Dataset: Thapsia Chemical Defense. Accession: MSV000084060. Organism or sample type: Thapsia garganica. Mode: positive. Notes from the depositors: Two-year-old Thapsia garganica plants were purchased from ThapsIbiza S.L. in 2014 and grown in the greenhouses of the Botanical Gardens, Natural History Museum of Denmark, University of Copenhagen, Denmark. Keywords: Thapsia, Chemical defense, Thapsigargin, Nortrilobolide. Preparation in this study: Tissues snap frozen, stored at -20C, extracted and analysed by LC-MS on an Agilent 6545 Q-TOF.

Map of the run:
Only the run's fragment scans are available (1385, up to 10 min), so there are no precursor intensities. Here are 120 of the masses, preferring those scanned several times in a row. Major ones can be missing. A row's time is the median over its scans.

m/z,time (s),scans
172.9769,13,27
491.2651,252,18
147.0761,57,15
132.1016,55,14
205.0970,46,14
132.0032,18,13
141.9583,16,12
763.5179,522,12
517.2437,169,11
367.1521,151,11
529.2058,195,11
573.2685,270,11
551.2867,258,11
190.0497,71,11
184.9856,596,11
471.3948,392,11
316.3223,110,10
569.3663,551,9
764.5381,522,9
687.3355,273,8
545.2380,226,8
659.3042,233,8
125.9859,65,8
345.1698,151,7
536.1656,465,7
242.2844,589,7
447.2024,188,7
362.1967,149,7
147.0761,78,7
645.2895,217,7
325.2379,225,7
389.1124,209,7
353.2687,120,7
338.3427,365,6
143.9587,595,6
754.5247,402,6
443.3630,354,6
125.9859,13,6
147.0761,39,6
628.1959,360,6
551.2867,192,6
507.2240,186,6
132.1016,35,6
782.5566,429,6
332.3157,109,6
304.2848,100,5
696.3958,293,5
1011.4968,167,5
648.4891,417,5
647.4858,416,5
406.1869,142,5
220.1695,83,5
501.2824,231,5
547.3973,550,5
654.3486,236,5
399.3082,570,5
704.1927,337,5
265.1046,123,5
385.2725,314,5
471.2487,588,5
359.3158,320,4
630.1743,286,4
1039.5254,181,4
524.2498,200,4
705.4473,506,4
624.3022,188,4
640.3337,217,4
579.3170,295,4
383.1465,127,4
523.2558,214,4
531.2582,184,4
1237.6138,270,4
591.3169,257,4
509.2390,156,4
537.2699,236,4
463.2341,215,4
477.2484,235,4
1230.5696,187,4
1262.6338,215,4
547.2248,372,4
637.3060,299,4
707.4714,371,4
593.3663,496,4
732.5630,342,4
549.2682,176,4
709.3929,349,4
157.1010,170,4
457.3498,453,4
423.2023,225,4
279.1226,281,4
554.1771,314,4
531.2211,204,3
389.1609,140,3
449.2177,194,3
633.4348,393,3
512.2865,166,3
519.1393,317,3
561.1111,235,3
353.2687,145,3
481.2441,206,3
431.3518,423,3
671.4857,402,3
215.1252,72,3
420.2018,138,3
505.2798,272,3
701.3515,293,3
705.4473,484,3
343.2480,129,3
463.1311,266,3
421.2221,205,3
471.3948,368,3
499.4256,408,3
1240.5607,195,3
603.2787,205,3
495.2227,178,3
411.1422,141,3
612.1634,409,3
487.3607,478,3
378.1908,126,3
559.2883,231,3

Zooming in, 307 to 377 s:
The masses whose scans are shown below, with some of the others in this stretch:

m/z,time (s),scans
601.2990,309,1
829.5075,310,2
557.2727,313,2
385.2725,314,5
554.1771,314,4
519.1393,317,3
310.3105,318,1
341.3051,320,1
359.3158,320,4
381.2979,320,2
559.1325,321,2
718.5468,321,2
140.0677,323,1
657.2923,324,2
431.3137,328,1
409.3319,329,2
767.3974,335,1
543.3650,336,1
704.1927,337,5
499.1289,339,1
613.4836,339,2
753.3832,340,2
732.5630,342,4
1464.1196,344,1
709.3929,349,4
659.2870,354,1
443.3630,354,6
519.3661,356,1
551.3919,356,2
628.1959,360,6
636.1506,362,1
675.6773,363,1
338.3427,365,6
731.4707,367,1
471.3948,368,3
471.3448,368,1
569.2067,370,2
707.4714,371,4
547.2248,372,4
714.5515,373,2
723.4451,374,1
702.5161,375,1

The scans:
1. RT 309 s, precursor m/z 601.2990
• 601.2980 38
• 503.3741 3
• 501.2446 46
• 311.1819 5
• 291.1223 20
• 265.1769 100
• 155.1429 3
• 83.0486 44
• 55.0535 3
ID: C31H46NaO10+; most likely C31H46O10 as [M+Na]+. No structure assigned.
Annotated peaks: 83.0486: C5H7O+; 265.1769: C14H26NaO3+; 291.1223: C16H19O5+; 311.1819: C15H28NaO5+; 601.2980: C31H46NaO10+ precursor
Possible structures for C31H46O10 [M+Na]+ (probability): CC=C(C)C(=O)OC(c1cc(OC)c2c(c1)OCO2)C(C)OC(=O)C(C)(O)C(C)OC(=O)CCCCCCCCC (in silico) (0.22); other (0.78)

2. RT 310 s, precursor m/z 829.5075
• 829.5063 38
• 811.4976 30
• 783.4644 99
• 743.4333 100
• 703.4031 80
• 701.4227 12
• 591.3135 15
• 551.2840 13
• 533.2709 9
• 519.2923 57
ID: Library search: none. No formula scored well. Mass differences fit H2O to 811.4976, C2H6O to 783.4644.

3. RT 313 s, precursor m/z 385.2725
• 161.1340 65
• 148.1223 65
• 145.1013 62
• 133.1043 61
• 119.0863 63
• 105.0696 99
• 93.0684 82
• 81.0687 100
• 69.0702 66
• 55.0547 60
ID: Ion formula probably C25H37O3+.
Annotated peaks: 55.0547: C4H7+; 69.0702: C5H9+; 81.0687: C6H9+; 105.0696: C8H9+; 119.0863: C9H11+; 145.1013: C11H13+

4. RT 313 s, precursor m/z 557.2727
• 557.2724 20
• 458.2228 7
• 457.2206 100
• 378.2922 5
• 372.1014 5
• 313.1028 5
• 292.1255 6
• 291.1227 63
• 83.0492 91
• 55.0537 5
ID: C29H42NaO9+; most likely C29H42O9 as [M+Na]+. No structure assigned.
Annotated peaks: 55.0537: C4H7+; 83.0492: C5H7O+; 291.1227: C16H19O5+; 313.1028: C16H18NaO5+; 557.2724: C29H42NaO9+ precursor

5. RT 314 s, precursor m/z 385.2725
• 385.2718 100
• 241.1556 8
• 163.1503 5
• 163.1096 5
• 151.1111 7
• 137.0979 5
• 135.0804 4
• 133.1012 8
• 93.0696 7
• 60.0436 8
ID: Ion formula probably C25H37O3+. This scan alone may not settle the call.

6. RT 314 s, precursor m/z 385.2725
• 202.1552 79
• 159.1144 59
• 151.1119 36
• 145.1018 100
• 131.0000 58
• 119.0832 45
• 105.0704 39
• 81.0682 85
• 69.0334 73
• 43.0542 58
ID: Ion formula probably C25H37O3+.
Annotated peaks: 43.0542: C3H7+; 69.0334: C4H5O+; 105.0704: C8H9+; 145.1018: C11H13+; 151.1119: C10H15O+
Possible structures (probability): 6-epiophiobolin I, CC(C)=CC1CC(C)C2(CCC3(C)CC4C(C)=CC(=O)C4C(CO)=CCC32)O1 as [M+H]+ (0.19); C=C(C)C(=O)OC1CC2C3CCC4CC(O)C(O)CC4(C)C3CCC2(C)C1C(C)O as [M+H-2H2O]+ (0.03); other (0.78)

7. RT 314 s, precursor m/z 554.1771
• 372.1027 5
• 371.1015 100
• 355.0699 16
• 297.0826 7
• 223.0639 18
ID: Likely siloxane background ion.

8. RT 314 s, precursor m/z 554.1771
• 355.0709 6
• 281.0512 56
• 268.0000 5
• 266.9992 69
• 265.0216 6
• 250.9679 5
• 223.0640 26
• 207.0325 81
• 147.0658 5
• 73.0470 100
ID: Likely siloxane background ion.

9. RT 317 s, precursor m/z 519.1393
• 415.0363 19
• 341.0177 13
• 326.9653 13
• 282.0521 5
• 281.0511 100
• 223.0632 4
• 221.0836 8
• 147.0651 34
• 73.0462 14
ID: Likely siloxane background ion.

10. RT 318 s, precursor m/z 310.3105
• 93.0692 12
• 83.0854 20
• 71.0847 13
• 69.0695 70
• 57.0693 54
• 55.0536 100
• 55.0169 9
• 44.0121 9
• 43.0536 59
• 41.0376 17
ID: Composition C20H40NO+; not identified further.
Annotated peaks: 41.0376: C3H5+; 43.0536: C3H7+; 44.0121: CH2NO+; 55.0169: C3H3O+; 55.0536: C4H7+; 57.0693: C4H9+; 69.0695: C5H9+; 71.0847: C5H11+; 83.0854: C6H11+; 93.0692: C7H9+

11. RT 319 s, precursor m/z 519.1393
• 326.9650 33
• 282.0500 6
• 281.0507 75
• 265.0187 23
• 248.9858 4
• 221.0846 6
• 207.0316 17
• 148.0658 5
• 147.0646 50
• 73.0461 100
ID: Likely siloxane background ion.

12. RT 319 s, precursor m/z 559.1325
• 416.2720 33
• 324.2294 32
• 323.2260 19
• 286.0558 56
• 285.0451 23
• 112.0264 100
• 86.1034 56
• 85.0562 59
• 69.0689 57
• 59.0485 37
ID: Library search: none. No formula scored well. Small ions: 69.0689 C5H9+, 59.0485 C3H7O+.

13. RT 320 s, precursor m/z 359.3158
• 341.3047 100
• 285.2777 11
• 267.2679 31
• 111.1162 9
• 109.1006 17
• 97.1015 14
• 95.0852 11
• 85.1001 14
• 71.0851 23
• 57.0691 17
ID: C21H42O4, seen as [M+H]+: MG 18:0. Branching and the place of the chain on the backbone are not determined.
Annotated peaks: 57.0691: C4H9+; 71.0851: C5H11+; 85.1001: C6H13+; 95.0852: C7H11+; 97.1015: C7H13+; 109.1006: C8H13+; 111.1162: C8H15+; 267.2679: C18H35O+ (C3H8O3 lost); 285.2777: C18H37O2+ (C3H6O2 lost); 341.3047: C21H41O3+ (H2O lost)

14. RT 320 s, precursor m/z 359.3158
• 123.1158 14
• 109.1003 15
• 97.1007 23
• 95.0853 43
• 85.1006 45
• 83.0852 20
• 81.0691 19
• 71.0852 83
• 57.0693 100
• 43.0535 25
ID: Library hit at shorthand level: MG 18:0 | C21H42O4 | [M+H]+.
Annotated peaks: 57.0693: C4H9+; 71.0852: C5H11+; 81.0691: C6H9+; 83.0852: C6H11+; 85.1006: C6H13+; 95.0853: C7H11+; 97.1007: C7H13+; 109.1003: C8H13+; 123.1158: C9H15+

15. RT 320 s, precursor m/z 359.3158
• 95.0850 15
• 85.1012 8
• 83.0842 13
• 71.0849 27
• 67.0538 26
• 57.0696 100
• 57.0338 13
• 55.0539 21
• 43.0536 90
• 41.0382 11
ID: C21H43O4+; most likely C21H42O4 as [M+H]+. No structure assigned.
Annotated peaks: 41.0382: C3H5+; 43.0536: C3H7+; 55.0539: C4H7+; 57.0338: C3H5O+; 57.0696: C4H9+; 67.0538: C5H7+; 71.0849: C5H11+; 85.1012: C6H13+; 95.0850: C7H11+

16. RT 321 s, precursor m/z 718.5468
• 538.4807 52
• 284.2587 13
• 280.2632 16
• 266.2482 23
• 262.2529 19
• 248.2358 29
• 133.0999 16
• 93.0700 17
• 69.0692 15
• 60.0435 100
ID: Tentatively the lipid HexCer 33:1;O4 (C39H75NO10, [M+H]+). This scan alone may not settle the call.
Annotated peaks: 60.0435: C2H6NO+; 69.0692: C5H9+; 93.0700: C7H9+; 133.0999: C10H13+; 248.2358: C17H30N+; 262.2529: C18H32N+; 266.2482: C17H32NO+; 280.2632: C18H34NO+; 284.2587: C17H34NO2+; 538.4807: C33H64NO4+

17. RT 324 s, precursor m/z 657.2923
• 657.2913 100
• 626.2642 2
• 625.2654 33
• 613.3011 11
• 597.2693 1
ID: Ion formula probably C36H41N4O8+. This scan alone may not settle the call.
Annotated peaks: 613.3011: C35H41N4O6+ (CO2 lost); 625.2654: C35H37N4O7+ (CH4O lost); 657.2913: C36H41N4O8+ precursor

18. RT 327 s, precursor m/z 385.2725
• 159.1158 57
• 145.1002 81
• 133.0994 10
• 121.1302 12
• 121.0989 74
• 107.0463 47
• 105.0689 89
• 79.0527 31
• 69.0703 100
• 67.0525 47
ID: Ion formula probably C25H37O3+. This scan alone may not settle the call.
Annotated peaks: 69.0703: C5H9+; 105.0689: C8H9+; 145.1002: C11H13+; 159.1158: C12H15+
Possible structures for C25H38O4 [M+H-H2O]+ (probability): Sesterstatin 2, CC1(CO)CCCC2(C)C1CCC1(C)C2CC(O)C2(C)C3=C(CCC12)COC3=O (0.08); 12-O-deacetyl-12-epi-19-deoxy-21-hydroxyscalarin, CC1(CO)CCCC2(C)C1CCC1(C)C2CC(O)C2(C)C3COC(=O)C3=CCC12 (0.03); other (0.89)

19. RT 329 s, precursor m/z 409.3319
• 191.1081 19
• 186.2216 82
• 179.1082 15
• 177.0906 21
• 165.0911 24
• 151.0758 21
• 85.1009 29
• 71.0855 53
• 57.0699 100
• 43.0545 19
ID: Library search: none. No formula scored well. Small ions: 85.1009 C6H13+, 71.0855 C5H11+, 57.0699 C4H9+, 43.0545 C3H7+.

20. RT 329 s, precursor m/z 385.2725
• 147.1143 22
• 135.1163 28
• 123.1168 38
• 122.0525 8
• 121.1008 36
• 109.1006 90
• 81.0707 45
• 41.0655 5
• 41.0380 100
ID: Ion formula probably C25H37O3+.
Annotated peaks: 41.0380: C3H5+; 81.0707: C6H9+; 109.1006: C8H13+; 121.1008: C9H13+; 123.1168: C9H15+; 135.1163: C10H15+
Possible structures for C25H36O3 [M+H]+ (probability): CC(C)=CCCC(C)=CCCC1(C)C2CCC(CO)=CC2C1C1=CC(=O)OC1 (0.43); other (0.57)

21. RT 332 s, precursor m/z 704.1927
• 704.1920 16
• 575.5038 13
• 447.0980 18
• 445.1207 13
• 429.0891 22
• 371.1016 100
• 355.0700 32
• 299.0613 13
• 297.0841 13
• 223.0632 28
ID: Likely siloxane background ion.

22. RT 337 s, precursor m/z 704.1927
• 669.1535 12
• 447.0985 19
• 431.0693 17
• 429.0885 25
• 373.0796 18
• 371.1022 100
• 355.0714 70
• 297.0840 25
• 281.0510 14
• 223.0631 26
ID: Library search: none. Ranked ion formulas (unconfirmed): C31H34N3O16+ 0.19. Mass differences fit H2O + NH3 to 669.1535.

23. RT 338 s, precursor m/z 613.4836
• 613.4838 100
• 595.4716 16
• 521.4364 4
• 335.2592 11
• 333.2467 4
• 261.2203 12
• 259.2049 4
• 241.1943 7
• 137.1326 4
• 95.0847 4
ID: C39H65O5+; most likely C39H64O5 as [M+H]+. No structure assigned. Class: Glycerolipids.
Annotated peaks: 95.0847: C7H11+; 137.1326: C10H17+; 241.1943: C18H25+; 259.2049: C18H27O+; 261.2203: C18H29O+; 335.2592: C21H35O3+; 521.4364: C36H57O2+ (C3H8O3 lost); 595.4716: C39H63O4+ (H2O lost); 613.4838: C39H65O5+ precursor

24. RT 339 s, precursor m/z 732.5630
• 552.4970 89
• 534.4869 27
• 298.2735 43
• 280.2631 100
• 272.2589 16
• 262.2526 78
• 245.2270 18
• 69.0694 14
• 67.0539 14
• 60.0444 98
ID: C40H78NO10+; most likely C40H77NO10 as [M+H]+. No structure assigned.
Annotated peaks: 60.0444: C2H6NO+; 67.0539: C5H7+; 69.0694: C5H9+; 245.2270: C18H29+; 262.2526: C18H32N+; 272.2589: C16H34NO2+; 280.2631: C18H34NO+; 298.2735: C18H36NO2+; 534.4869: C34H64NO3+; 552.4970: C34H66NO4+

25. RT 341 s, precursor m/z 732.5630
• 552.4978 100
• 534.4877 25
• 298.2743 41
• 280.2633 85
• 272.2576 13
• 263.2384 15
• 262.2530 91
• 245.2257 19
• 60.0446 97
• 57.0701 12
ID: C40H78NO10+; most likely C40H77NO10 as [M+H]+. No structure assigned. Class: Sphingolipids.
Annotated peaks: 57.0701: C4H9+; 60.0446: C2H6NO+; 245.2257: C18H29+; 262.2530: C18H32N+; 263.2384: C18H31O+; 272.2576: C16H34NO2+; 280.2633: C18H34NO+; 298.2743: C18H36NO2+; 534.4877: C34H64NO3+; 552.4978: C34H66NO4+

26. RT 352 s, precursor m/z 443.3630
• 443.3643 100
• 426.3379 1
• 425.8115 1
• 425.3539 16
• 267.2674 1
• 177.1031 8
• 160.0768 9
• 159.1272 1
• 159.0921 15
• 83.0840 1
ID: [M+H]+ of C28H46N2O2; a weak lead is C18 0 N-Acyl Serotonin, CCCCCCCCCCCCCCCCCC(=O)NCCc1c[nH]c2ccc(O)cc12 or something close to it.
Annotated peaks: 159.0921: C10H11N2+; 177.1031: C10H13N2O+; 267.2674: C18H35O+; 425.3539: C28H45N2O+ (H2O lost); 426.3379: C28H44NO2+ (NH3 lost); 443.3643: C28H47N2O2+ precursor

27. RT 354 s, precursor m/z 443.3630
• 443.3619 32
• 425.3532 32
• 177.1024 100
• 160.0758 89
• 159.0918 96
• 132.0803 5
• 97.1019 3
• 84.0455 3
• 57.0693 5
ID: [M+H]+ of C28H46N2O2; a weak lead is C18 0 N-Acyl Serotonin, CCCCCCCCCCCCCCCCCC(=O)NCCc1c[nH]c2ccc(O)cc12 or something close to it.
Annotated peaks: 57.0693: C4H9+; 132.0803: C9H10N+; 159.0918: C10H11N2+; 160.0758: C10H10NO+; 177.1024: C10H13N2O+; 425.3532: C28H45N2O+ (H2O lost); 443.3619: C28H47N2O2+ precursor

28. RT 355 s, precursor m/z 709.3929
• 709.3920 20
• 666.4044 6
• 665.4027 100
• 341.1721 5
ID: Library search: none. Ranked ion formulas (unconfirmed): C41H57O10+ 0.22. Mass differences fit CO2 to 665.4027.

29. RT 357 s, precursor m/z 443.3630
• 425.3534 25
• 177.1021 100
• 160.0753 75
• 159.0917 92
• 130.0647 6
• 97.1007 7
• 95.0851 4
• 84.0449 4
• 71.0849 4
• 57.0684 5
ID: [M+H]+ of C28H46N2O2; a weak lead is C18 0 N-Acyl Serotonin, CCCCCCCCCCCCCCCCCC(=O)NCCc1c[nH]c2ccc(O)cc12 or something close to it.
Annotated peaks: 84.0449: C4H6NO+; 95.0851: C7H11+; 97.1007: C7H13+; 130.0647: C9H8N+; 159.0917: C10H11N2+; 160.0753: C10H10NO+; 177.1021: C10H13N2O+; 425.3534: C28H45N2O+ (H2O lost)

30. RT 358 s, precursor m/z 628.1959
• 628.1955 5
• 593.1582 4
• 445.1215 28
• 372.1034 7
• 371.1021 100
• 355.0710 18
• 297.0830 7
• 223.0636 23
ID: Likely siloxane background ion.

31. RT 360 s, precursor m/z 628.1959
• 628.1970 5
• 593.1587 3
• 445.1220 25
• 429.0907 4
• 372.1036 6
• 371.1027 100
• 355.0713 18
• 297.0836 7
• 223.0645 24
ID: Likely siloxane background ion.

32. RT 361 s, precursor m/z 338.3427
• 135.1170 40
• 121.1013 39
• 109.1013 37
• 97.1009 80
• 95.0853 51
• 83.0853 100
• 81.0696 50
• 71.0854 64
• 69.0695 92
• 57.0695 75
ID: Composition C22H44NO+; not identified further. Class: Fatty Acyls.
Annotated peaks: 57.0695: C4H9+; 69.0695: C5H9+; 71.0854: C5H11+; 81.0696: C6H9+; 83.0853: C6H11+; 95.0853: C7H11+; 97.1009: C7H13+; 109.1013: C8H13+; 121.1013: C9H13+; 135.1170: C10H15+

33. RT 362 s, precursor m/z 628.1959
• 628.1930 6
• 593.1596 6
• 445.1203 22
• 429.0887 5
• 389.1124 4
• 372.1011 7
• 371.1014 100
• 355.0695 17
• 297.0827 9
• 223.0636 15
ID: Likely siloxane background ion.

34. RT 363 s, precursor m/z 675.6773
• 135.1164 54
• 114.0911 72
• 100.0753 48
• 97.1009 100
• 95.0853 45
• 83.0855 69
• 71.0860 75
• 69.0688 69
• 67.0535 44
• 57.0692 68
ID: Composition C44H87N2O2+; not identified further.
Annotated peaks: 57.0692: C4H9+; 67.0535: C5H7+; 69.0688: C5H9+; 71.0860: C5H11+; 83.0855: C6H11+; 95.0853: C7H11+; 97.1009: C7H13+; 100.0753: C5H10NO+; 114.0911: C6H12NO+; 135.1164: C10H15+

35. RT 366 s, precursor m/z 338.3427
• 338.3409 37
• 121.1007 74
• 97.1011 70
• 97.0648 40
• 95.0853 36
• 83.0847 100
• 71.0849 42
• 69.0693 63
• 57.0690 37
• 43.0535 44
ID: Ion formula probably C22H44NO+.
Annotated peaks: 43.0535: C3H7+; 57.0690: C4H9+; 69.0693: C5H9+; 71.0849: C5H11+; 83.0847: C6H11+; 95.0853: C7H11+; 97.0648: C6H9O+; 97.1011: C7H13+; 121.1007: C9H13+; 338.3409: C22H44NO+ precursor

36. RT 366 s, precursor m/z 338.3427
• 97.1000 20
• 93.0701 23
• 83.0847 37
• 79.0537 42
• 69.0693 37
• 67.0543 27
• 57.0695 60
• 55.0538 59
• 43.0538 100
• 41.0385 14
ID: C22H44NO+; most likely C22H43NO as [M+H]+. No structure assigned.
Annotated peaks: 41.0385: C3H5+; 43.0538: C3H7+; 55.0538: C4H7+; 57.0695: C4H9+; 67.0543: C5H7+; 69.0693: C5H9+; 79.0537: C6H7+; 83.0847: C6H11+; 93.0701: C7H9+; 97.1000: C7H13+

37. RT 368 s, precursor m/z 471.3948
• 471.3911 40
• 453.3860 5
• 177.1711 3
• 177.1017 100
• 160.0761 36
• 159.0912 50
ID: Formula C30H50N2O2, ion [M+H]+. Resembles N-arachinoyl-5-hydroxytryptamide (CCCCCCCCCCCCCCCCCCCC(=O)NCCc1c[nH]c2ccc(O)cc12) but not peak for peak; possibly an isomer. Chain, branch and double-bond positions are not determined.
Annotated peaks: 159.0912: C10H11N2+; 160.0761: C10H10NO+; 177.1017: C10H13N2O+; 453.3860: C30H49N2O+ (H2O lost); 471.3911: C30H51N2O2+ precursor

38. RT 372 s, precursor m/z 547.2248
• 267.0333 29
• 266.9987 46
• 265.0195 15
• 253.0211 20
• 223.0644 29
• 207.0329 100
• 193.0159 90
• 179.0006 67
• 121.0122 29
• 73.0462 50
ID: Likely siloxane background ion.

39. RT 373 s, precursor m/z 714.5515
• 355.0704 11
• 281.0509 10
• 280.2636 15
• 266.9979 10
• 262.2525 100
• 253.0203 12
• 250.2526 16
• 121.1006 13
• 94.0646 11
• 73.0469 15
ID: Probably HexCer 34:2;O3, C40H75NO9, as [M+H]+.
Annotated peaks: 94.0646: C6H8N+; 121.1006: C9H13+; 250.2526: C17H32N+; 262.2525: C18H32N+; 280.2636: C18H34NO+

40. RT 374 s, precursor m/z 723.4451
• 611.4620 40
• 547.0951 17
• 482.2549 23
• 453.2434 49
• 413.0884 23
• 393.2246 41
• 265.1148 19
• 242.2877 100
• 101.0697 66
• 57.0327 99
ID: Ion formula probably C38H68KO10+. Another ion of the same compound would help confirm this.

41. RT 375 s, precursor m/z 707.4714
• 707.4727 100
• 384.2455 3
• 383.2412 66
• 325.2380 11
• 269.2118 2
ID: Ion formula probably C38H68NaO10+. Another ion of the same compound would help confirm this.
Annotated peaks: 325.2380: C19H33O4+; 707.4727: C38H68NaO10+ precursor

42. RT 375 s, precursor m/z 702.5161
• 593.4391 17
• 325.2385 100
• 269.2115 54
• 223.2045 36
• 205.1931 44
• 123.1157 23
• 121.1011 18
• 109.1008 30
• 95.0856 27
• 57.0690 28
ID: Ion formula probably C38H72NO10+. This scan alone may not settle the call.
Annotated peaks: 57.0690: C4H9+; 95.0856: C7H11+; 109.1008: C8H13+; 121.1011: C9H13+; 123.1157: C9H15+; 223.2045: C15H27O+; 269.2115: C16H29O3+; 325.2385: C19H33O4+; 593.4391: C35H61O7+

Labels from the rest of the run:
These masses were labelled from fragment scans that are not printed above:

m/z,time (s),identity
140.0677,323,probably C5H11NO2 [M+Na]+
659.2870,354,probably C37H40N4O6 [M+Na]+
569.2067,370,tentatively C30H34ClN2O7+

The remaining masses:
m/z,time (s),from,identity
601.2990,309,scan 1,probably C31H46O10 [M+Na]+
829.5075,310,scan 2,no label
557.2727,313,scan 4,probably C29H42O9 [M+Na]+
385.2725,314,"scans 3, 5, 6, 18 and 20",tentatively C25H37O3+
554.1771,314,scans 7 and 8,probably a siloxane background ion
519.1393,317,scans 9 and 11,probably a siloxane background ion
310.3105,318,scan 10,C20H40NO+
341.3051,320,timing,probably [M+H-H2O]+ of the molecule that gives 359.3158 (putatively MG 18:0)
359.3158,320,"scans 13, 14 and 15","putatively MG 18:0, C21H42O4 [M+H]+"
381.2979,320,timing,probably [M+Na]+ of the molecule that gives 359.3158 (putatively MG 18:0)
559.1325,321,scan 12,no label
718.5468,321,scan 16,"tentatively HexCer 33:1;O4, C39H75NO10 [M+H]+"
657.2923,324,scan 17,tentatively C36H41N4O8+
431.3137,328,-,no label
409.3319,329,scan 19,no label
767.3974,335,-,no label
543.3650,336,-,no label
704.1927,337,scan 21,probably a siloxane background ion
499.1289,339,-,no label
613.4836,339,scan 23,probably C39H64O5 [M+H]+
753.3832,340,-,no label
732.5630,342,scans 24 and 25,probably C40H77NO10 [M+H]+
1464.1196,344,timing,probably [2M+H]+ of the molecule that gives 732.5630 (C40H77NO10)
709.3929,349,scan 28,no label
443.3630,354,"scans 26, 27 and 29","tentatively C18 0 N-Acyl Serotonin or an isomer, C28H46N2O2 [M+H]+"
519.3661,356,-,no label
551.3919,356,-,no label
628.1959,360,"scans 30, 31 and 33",probably a siloxane background ion
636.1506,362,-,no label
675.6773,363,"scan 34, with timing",probably [2M+H]+ of the molecule that gives 338.3427 (C22H43NO)
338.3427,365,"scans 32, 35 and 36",probably C22H43NO [M+H]+
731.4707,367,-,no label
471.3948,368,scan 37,"tentatively N-arachinoyl-5-hydroxytryptamide or an isomer, C30H50N2O2 [M+H]+"
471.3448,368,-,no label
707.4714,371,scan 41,tentatively C38H68NaO10+
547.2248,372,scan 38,probably a siloxane background ion
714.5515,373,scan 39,"likely HexCer 34:2;O3, C40H75NO9 [M+H]+"
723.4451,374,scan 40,tentatively C38H68KO10+
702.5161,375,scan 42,tentatively C38H72NO10+

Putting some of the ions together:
- At 320 s, 3 masses probably come from one molecule, putatively MG 18:0 (C21H42O4): 359.3158 [M+H]+, 381.2979 [M+Na]+ and 341.3051 [M+H-H2O]+.
- At 342 s, 2 masses probably come from one molecule, C40H77NO10: 732.5630 [M+H]+ and 1464.1196 [2M+H]+.
- At 365 s, 2 masses probably come from one molecule, C22H43NO: 338.3427 [M+H]+ and 675.6773 [2M+H]+.